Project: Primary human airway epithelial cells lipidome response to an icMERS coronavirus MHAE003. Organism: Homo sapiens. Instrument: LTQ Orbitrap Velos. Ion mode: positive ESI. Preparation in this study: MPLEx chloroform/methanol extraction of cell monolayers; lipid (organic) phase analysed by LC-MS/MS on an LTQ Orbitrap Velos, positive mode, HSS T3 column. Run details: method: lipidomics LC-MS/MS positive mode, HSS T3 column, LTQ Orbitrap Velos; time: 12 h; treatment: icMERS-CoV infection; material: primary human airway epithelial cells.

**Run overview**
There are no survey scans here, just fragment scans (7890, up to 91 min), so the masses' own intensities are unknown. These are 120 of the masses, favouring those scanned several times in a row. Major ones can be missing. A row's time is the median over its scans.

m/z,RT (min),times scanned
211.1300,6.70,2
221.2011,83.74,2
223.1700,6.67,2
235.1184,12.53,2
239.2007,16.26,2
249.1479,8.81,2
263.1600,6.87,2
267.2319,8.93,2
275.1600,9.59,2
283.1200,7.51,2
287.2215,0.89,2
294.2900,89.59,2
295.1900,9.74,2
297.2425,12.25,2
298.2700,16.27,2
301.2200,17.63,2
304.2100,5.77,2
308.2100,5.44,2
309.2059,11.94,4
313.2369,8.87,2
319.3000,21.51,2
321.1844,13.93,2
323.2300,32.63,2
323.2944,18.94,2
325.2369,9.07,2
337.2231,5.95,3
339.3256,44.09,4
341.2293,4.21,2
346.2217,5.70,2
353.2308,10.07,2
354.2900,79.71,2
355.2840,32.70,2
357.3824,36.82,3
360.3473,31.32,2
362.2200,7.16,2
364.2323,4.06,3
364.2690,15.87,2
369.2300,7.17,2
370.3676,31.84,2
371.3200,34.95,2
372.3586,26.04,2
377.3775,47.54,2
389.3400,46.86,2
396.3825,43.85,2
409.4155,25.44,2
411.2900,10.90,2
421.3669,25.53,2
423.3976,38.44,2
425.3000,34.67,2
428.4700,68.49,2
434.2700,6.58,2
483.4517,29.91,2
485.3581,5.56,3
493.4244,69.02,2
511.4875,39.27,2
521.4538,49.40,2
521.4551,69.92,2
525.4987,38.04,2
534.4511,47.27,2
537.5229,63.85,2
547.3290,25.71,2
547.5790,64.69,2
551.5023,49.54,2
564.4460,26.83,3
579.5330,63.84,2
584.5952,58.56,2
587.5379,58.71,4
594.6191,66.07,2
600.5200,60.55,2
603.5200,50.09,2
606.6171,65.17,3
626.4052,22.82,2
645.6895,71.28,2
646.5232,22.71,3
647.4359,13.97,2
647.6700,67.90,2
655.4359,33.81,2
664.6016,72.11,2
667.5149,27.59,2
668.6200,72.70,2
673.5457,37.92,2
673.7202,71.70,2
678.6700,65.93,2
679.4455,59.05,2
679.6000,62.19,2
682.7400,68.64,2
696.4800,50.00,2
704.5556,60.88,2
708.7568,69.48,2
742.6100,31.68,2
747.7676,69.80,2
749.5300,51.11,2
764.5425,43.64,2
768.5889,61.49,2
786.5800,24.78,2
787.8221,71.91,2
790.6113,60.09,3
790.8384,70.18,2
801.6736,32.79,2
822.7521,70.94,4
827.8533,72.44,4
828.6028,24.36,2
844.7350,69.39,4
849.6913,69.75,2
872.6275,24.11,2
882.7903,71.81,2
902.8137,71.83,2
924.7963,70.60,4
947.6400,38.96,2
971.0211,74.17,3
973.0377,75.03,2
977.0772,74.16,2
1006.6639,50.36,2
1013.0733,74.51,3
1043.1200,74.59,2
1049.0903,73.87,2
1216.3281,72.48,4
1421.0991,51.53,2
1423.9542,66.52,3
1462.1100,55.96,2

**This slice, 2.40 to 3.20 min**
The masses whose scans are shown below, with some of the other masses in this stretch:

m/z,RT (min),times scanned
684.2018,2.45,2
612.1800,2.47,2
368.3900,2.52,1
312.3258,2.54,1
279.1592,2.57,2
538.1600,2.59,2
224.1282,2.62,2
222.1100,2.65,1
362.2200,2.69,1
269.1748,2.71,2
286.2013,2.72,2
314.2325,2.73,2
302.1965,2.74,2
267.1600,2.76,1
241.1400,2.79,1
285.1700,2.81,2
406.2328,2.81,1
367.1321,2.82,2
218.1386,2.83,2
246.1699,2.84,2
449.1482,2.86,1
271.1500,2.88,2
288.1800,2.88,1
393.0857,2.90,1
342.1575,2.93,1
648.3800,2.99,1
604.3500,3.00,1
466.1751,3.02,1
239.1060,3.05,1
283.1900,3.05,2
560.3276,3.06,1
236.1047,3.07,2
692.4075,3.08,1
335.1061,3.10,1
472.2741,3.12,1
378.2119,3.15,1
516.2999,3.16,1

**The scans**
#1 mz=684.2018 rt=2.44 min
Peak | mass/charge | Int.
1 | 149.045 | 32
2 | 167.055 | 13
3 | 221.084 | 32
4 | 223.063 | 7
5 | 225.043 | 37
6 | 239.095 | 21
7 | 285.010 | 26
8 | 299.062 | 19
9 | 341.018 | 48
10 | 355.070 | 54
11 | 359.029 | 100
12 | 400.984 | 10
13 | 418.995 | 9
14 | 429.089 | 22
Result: Likely siloxane background ion.

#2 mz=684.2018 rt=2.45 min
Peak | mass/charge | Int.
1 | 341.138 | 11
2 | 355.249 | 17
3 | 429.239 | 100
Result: Likely siloxane background ion. A better scan would help confirm this.

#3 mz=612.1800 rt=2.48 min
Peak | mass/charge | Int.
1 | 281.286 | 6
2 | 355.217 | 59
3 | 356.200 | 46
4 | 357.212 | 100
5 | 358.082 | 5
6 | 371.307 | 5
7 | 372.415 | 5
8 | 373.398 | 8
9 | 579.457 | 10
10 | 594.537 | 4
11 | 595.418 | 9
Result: Ranked ion formulas (unconfirmed): C20H40NO16P2+ 0.15.

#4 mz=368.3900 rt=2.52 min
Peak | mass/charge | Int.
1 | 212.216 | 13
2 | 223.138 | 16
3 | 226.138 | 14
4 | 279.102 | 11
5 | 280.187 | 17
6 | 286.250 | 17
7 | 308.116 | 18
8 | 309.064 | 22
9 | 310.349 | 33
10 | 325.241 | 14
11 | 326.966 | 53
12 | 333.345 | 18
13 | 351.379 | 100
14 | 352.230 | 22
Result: Tentative composition C24H50NO+. A better scan would help confirm this. Some main peaks are unassigned, so the spectrum may be mixed.

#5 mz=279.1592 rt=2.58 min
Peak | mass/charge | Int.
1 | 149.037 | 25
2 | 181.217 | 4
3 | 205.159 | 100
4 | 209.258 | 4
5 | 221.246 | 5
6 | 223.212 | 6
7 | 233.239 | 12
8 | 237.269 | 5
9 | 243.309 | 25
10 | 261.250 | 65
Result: Ion formula C16H23O4+; adduct and structure open. A better scan would help confirm this. Some main peaks are unassigned, so the spectrum may be mixed.

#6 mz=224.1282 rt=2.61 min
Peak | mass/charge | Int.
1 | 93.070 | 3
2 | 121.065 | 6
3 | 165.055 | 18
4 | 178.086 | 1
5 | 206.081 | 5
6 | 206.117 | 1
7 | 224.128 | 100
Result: C12H18NO3+; most likely C12H18NO3 as [M]+. No structure assigned.
Peaks:
93.070: C7H9+
121.065: C8H9O+
165.055: C9H9O3+ (loss of C3H9N)
178.086: C10H12NO2+ (loss of C2H6O)
206.117: C12H16NO2+ (loss of H2O)
224.128: C12H18NO3+ (precursor)

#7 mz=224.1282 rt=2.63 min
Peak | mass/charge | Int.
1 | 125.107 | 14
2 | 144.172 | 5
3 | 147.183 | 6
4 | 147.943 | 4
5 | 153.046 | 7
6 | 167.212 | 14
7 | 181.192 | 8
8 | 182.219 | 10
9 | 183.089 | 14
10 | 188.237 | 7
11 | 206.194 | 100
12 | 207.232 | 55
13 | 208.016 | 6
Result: Ion formula C12H18NO3+; adduct and structure open. A better scan would help confirm this. Some main peaks are unassigned, so the spectrum may be mixed.

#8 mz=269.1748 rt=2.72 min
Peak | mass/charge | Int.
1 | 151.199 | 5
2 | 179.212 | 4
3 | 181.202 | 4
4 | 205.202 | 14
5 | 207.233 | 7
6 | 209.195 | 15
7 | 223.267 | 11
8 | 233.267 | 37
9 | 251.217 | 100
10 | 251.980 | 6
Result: Ion formula C15H25O4+; adduct and structure open. A better scan would help confirm this. Some main peaks are unassigned, so the spectrum may be mixed.

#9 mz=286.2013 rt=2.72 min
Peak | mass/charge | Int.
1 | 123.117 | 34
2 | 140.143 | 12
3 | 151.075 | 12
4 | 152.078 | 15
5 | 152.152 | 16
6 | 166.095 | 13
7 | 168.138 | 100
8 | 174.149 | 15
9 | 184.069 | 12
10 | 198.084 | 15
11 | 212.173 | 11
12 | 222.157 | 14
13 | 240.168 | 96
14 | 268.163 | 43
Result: Tentative composition C15H28NO4+. A better scan would help confirm this.

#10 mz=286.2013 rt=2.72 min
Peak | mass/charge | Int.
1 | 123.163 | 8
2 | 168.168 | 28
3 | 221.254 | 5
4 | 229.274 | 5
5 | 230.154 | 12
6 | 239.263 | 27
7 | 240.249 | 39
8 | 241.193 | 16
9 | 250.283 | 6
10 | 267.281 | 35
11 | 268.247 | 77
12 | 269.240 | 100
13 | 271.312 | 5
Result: Tentative composition C15H28NO4+. A better scan would help confirm this. Some main peaks are unassigned, so the spectrum may be mixed.

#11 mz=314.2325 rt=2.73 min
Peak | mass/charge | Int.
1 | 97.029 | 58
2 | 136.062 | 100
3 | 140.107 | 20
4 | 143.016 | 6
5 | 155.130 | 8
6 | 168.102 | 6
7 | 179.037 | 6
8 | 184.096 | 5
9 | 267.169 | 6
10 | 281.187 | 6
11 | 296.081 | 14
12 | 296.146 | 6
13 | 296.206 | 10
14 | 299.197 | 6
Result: Tentative composition C17H32NO4+. A better scan would help confirm this.

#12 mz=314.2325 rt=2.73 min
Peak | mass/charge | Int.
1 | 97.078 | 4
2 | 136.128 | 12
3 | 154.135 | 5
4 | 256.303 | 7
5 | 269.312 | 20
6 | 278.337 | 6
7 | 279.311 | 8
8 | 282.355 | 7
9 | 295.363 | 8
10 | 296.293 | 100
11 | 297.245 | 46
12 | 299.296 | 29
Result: Tentative composition C17H32NO4+. A better scan would help confirm this. Some main peaks are unassigned, so the spectrum may be mixed.

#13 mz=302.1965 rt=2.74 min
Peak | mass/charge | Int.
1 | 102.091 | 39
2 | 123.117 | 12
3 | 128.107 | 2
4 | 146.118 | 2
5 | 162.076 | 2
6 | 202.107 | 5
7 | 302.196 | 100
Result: [M+H]+ of C15H27NO5; a weak lead is CC1(C)CC(OC(=O)CCC(=O)O)CC(C)(C)N1CCO or something close to it.
Peaks:
102.091: C5H12NO+
123.117: C9H15+
128.107: C7H14NO+
146.118: C7H16NO2+
162.076: C6H12NO4+
202.107: C9H16NO4+
302.196: C15H28NO5+ (precursor)

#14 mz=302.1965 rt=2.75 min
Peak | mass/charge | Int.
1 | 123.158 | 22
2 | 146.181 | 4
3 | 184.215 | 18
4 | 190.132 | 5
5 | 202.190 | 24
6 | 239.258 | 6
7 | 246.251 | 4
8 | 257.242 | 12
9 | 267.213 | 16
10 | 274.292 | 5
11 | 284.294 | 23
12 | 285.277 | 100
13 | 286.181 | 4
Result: Tentative composition C15H28NO5+. A better scan would help confirm this. Some main peaks are unassigned, so the spectrum may be mixed.

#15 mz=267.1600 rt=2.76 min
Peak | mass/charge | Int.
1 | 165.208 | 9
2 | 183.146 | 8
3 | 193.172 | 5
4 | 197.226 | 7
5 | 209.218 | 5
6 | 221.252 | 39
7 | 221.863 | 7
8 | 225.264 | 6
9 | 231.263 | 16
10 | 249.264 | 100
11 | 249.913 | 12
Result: Tentative composition C15H23O4+. A better scan would help confirm this. Some main peaks are unassigned, so the spectrum may be mixed.

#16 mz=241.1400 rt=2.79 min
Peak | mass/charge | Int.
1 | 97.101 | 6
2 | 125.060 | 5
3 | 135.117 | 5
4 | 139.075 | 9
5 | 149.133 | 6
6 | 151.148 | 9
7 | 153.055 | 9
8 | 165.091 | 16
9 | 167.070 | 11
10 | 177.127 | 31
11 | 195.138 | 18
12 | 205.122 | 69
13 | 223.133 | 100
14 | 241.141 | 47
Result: Low-mass fragments fit 97.101 C7H13+.

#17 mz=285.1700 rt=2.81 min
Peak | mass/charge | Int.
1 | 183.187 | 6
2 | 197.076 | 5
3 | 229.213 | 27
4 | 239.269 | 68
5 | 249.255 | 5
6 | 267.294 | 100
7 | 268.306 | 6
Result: Ion formula C15H25O5+; adduct and structure open. A better scan would help confirm this. Some main peaks are unassigned, so the spectrum may be mixed.

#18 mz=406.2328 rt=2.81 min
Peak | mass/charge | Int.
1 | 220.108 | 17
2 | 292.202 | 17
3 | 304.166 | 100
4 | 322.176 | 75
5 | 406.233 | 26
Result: Ranked ion formulas (unconfirmed): C21H32N3O5+ 0.86. Top candidate: [M+H]+ of C21H31N3O5. Under C21H32N3O5+: assigned product ions: 322.176 C16H24N3O4+, 304.166 C16H22N3O3+, 292.202 C16H26N3O2+, 220.108 C11H14N3O2+.

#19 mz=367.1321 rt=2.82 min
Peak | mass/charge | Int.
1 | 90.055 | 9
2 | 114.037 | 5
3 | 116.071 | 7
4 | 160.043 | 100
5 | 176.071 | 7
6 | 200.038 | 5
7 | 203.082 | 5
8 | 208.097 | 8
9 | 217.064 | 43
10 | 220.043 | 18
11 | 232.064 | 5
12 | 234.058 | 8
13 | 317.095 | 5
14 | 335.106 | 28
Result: [M+H]+ of C17H22N2O5S, probably COC(=O)C(NC(=O)Cc1ccccc1)C1NC(C(=O)O)C(C)(C)S1. Likely class: Carboxylic acids and derivatives.
Ranked candidates for C17H22N2O5S [M+H]+:
COC(=O)C(NC(=O)Cc1ccccc1)C1NC(C(=O)O)C(C)(C)S1 (72%)
none of these (28%)
Peaks:
90.055: C3H8NO2+
114.037: C5H8NS+
116.071: C5H10NO2+
160.043: C6H10NO2S+ (*C1NC(C(=O)O)C(C)(C)S1)
176.071: C10H10NO2+
200.038: C8H10NO3S+
203.082: C11H11N2O2+
208.097: C11H14NO3+ (*C(NC(=O)Cc1ccccc1)C(=O)OC)
220.043: C11H10NO2S+
232.064: C9H14NO4S+ (*C(C(=O)OC)C1NC(C(=O)O)C(C)(C)S1)
234.058: C12H12NO2S+
317.095: C16H17N2O3S+
335.106: C16H19N2O4S+ (loss of CH4O)

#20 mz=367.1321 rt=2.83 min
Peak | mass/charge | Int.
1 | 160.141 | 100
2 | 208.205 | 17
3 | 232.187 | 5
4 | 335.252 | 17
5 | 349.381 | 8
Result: Ion formula C17H23N2O5S+; adduct and structure open. A better scan would help confirm this. Some main peaks are unassigned, so the spectrum may be mixed.

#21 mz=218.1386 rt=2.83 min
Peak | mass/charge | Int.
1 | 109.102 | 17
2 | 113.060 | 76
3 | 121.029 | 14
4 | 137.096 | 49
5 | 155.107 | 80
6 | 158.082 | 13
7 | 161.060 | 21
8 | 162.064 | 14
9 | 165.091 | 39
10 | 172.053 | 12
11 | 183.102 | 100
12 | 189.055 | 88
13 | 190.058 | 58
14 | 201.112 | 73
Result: Losses from the precursor: NH3 to 201.112, H2O + NH3 to 183.102. Low-mass fragments fit 158.082 C7H12NO3+, 155.107 C9H15O2+, 113.060 C6H9O2+, 109.102 C8H13+.

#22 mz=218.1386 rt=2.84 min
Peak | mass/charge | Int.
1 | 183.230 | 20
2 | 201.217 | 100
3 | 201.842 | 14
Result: Tentative composition C10H20NO4+. Some main peaks are unassigned, so the spectrum may be mixed.

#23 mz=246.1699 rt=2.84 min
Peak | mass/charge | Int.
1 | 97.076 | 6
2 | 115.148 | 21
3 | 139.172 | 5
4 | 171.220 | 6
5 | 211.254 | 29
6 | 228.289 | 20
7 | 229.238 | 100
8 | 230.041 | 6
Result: Tentative composition C12H24NO4+. A better scan would help confirm this. Some main peaks are unassigned, so the spectrum may be mixed.

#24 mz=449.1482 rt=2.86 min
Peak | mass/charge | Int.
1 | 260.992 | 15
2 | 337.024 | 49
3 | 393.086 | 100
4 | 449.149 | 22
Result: Tentative composition C19H31O8P2+. A better scan would help confirm this.
Ranked candidates for C19H30O8P2 [M+H]+:
CC(C)(C)c1ccc(OP2(=O)OCC3(COP(=O)(O)OC3)CO2)c(C(C)(C)C)c1 (32%)
none of these (68%)
Peaks:
260.992: C5H11O8P2+
337.024: C11H15O8P2+
393.086: C15H23O8P2+ (loss of C4H8)
449.149: C19H31O8P2+ (precursor)

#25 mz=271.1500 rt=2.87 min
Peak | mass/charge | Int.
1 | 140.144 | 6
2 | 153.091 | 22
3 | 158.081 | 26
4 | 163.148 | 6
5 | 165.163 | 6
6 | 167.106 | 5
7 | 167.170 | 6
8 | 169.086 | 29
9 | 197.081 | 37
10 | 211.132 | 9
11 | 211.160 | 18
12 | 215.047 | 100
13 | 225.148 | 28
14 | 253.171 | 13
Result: No confident match or formula.

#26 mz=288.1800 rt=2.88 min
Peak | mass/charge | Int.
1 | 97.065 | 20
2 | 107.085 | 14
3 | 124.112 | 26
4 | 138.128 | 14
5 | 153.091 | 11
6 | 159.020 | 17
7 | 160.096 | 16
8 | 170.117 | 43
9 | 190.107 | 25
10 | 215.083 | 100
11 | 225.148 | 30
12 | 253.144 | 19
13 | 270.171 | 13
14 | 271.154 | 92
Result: Ion formula C14H26NO5+; adduct and structure open.
Peaks:
97.065: C6H9O+
107.085: C8H11+
124.112: C8H14N+
138.128: C9H16N+
153.091: C9H13O2+
160.096: C7H14NO3+
170.117: C9H16NO2+
190.107: C8H16NO4+ (loss of C6H10O)
225.148: C13H21O3+ (loss of CH5NO2)
253.144: C14H21O4+ (loss of H2O + NH3)
270.171: C14H24NO4+ (loss of H2O)
271.154: C14H23O5+ (loss of NH3)

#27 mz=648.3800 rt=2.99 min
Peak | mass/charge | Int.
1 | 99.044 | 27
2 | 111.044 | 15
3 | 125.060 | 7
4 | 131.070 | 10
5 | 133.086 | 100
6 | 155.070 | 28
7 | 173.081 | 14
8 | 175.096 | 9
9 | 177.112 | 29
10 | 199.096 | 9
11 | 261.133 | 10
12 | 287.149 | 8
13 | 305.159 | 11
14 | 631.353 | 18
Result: C28H58NO15+; most likely C28H54O15 as [M+NH4]+. No structure assigned.
Peaks:
99.044: C5H7O2+
111.044: C6H7O2+
125.060: C7H9O2+
131.070: C6H11O3+
133.086: C6H13O3+
155.070: C8H11O3+
173.081: C8H13O4+
175.096: C8H15O4+
177.112: C8H17O4+
199.096: C10H15O4+
261.133: C12H21O6+
287.149: C14H23O6+
305.159: C14H25O7+
631.353: C28H55O15+ (loss of NH3)

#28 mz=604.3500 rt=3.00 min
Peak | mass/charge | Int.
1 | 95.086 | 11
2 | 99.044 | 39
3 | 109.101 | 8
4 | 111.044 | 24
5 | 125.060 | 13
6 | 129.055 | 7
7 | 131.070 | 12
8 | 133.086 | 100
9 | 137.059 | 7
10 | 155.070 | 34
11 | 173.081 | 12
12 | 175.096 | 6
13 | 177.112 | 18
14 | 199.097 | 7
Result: C26H54NO14+; most likely C26H50O14 as [M+NH4]+. No structure assigned.
Peaks:
95.086: C7H11+
99.044: C5H7O2+
109.101: C8H13+
111.044: C6H7O2+
125.060: C7H9O2+
129.055: C6H9O3+
131.070: C6H11O3+
133.086: C6H13O3+
137.059: C8H9O2+
155.070: C8H11O3+
173.081: C8H13O4+
175.096: C8H15O4+
177.112: C8H17O4+
199.097: C10H15O4+

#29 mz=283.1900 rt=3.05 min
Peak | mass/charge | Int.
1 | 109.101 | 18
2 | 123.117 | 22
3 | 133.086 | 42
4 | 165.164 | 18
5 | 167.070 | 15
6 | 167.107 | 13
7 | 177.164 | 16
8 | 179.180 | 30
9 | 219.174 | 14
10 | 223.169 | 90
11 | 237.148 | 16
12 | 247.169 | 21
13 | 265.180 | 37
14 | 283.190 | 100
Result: C16H27O4+; most likely C16H26O4 as [M+H]+. No structure assigned.
Peaks:
109.101: C8H13+
123.117: C9H15+
165.164: C12H21+
167.070: C9H11O3+
167.107: C10H15O2+
177.164: C13H21+
179.180: C13H23+
219.174: C15H23O+ (loss of CH2O2 + H2O)
223.169: C14H23O2+ (loss of C2H4O2)
237.148: C14H21O3+ (loss of C2H6O)
247.169: C16H23O2+ (loss of 2 H2O)
265.180: C16H25O3+ (loss of H2O)
283.190: C16H27O4+ (precursor)

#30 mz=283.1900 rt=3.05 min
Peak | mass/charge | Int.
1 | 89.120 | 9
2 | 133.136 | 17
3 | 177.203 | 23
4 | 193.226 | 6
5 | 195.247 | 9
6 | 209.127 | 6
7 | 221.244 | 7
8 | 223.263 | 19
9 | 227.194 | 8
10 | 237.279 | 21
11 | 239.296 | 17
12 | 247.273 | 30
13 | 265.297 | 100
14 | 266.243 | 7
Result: Ion formula C16H27O4+; adduct and structure open. A better scan would help confirm this. Some main peaks are unassigned, so the spectrum may be mixed.

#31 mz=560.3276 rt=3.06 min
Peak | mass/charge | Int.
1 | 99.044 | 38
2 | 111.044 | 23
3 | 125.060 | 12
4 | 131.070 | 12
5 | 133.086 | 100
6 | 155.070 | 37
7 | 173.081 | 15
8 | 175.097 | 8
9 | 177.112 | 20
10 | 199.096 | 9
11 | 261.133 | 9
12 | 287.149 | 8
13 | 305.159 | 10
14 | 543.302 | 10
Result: C24H50NO13+; most likely C24H46O13 as [M+NH4]+. No structure assigned.
Peaks:
99.044: C5H7O2+
111.044: C6H7O2+
125.060: C7H9O2+
131.070: C6H11O3+
133.086: C6H13O3+
155.070: C8H11O3+
173.081: C8H13O4+
175.097: C8H15O4+
177.112: C8H17O4+
199.096: C10H15O4+
261.133: C12H21O6+
287.149: C14H23O6+
305.159: C14H25O7+
543.302: C24H47O13+ (loss of NH3)

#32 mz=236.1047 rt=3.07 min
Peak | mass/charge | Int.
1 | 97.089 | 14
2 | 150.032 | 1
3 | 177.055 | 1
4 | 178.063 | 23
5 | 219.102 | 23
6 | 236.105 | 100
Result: Ranked ion formulas (unconfirmed): C14H15NNaO+ 0.11.

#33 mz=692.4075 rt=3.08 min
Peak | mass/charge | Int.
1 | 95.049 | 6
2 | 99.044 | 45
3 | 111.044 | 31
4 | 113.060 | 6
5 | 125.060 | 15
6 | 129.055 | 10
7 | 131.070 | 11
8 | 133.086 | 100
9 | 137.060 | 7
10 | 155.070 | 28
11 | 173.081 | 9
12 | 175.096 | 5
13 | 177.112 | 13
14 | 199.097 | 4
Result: Tentative composition C30H62NO16+.
Peaks:
95.049: C6H7O+
99.044: C5H7O2+
111.044: C6H7O2+
113.060: C6H9O2+
125.060: C7H9O2+
129.055: C6H9O3+
131.070: C6H11O3+
133.086: C6H13O3+
137.060: C8H9O2+
155.070: C8H11O3+
173.081: C8H13O4+
175.096: C8H15O4+
177.112: C8H17O4+
199.097: C10H15O4+

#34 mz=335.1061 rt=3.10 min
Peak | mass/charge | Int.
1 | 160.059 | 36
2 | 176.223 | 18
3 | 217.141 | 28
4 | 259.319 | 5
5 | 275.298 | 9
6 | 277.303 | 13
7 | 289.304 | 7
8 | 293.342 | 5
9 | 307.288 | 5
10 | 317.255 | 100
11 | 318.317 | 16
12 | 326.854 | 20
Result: Tentative composition C16H19N2O4S+. A better scan would help confirm this. Some main peaks are unassigned, so the spectrum may be mixed.

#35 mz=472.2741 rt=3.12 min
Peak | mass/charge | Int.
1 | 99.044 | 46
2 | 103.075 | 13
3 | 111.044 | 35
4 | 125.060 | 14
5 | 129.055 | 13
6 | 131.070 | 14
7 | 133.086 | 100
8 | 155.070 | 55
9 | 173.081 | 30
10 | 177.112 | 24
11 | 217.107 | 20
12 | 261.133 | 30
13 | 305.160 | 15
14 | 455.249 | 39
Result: C20H42NO11+; most likely C20H38O11 as [M+NH4]+. No structure assigned.
Peaks:
99.044: C5H7O2+
103.075: C5H11O2+
111.044: C6H7O2+
125.060: C7H9O2+
129.055: C6H9O3+
131.070: C6H11O3+
133.086: C6H13O3+
155.070: C8H11O3+
173.081: C8H13O4+
177.112: C8H17O4+
217.107: C10H17O5+
455.249: C20H39O11+ (loss of NH3)

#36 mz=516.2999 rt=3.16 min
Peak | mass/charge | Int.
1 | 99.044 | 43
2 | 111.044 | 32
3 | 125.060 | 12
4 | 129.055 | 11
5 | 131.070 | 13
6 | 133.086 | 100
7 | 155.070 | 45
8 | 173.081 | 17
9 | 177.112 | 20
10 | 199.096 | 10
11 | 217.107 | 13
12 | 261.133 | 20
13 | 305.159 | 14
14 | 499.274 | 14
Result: C22H46NO12+; most likely C22H42O12 as [M+NH4]+. No structure assigned.
Ranked candidates for C22H42O12 [M+NH4]+:
OCCOCCOCCOCCOC1COC2C(OCCOCCOCCOCCO)COC12 (11%)
O=C(CCCCC(=O)OCCOCCOCCOCCO)OCCOCCOCCOCCO (5%)
none of these (84%)
Peaks:
99.044: C5H7O2+
111.044: C6H7O2+
125.060: C7H9O2+
129.055: C6H9O3+
131.070: C6H11O3+
133.086: C6H13O3+
155.070: C8H11O3+
173.081: C8H13O4+
177.112: C8H17O4+
199.096: C10H15O4+
217.107: C10H17O5+
261.133: C12H21O6+
499.274: C22H43O12+ (loss of NH3)

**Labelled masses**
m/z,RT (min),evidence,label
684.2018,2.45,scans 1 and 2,probably a siloxane background ion
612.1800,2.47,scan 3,not assigned
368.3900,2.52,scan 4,tentatively C24H50NO+ (the spectrum may be mixed)
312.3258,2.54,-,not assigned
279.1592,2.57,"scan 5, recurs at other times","probably C16H23O4+ (the spectrum may be mixed) (perhaps background, or a peak's tail)"
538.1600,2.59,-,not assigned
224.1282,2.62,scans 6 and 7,probably C12H18NO3 [M]+
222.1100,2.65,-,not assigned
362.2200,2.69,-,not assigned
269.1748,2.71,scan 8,probably C15H25O4+ (the spectrum may be mixed)
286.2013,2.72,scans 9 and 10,tentatively C15H28NO4+
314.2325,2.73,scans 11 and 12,tentatively C17H32NO4+
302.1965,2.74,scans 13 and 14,"tentatively CC1(C)CC(OC(=O)CCC(=O)O)CC(C)(C)N1CCO or an isomer, C15H27NO5 [M+H]+, usually a lab contaminant"
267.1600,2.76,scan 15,tentatively C15H23O4+ (the spectrum may be mixed)
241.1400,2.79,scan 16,not assigned
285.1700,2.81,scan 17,probably C15H25O5+ (the spectrum may be mixed)
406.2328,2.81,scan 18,not assigned
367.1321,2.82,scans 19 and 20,"likely COC(=O)C(NC(=O)Cc1ccccc1)C1NC(C(=O)O)C(C)(C)S1, C17H22N2O5S [M+H]+"
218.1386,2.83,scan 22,tentatively C10H20NO4+ (the spectrum may be mixed)
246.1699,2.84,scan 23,tentatively C12H24NO4+ (the spectrum may be mixed)
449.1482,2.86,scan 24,tentatively C19H31O8P2+
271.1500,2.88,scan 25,not assigned
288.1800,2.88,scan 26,C14H26NO5+
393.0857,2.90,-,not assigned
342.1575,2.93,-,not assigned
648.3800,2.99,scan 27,probably C28H54O15 [M+NH4]+
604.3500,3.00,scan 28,probably C26H50O14 [M+NH4]+
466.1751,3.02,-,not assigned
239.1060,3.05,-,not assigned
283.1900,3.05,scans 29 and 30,probably C16H26O4 [M+H]+
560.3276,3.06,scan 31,probably C24H46O13 [M+NH4]+
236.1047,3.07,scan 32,not assigned
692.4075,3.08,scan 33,tentatively C30H62NO16+
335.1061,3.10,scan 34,tentatively C16H19N2O4S+ (the spectrum may be mixed)
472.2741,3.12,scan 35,probably C20H38O11 [M+NH4]+
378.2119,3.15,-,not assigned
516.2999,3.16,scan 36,probably C22H42O12 [M+NH4]+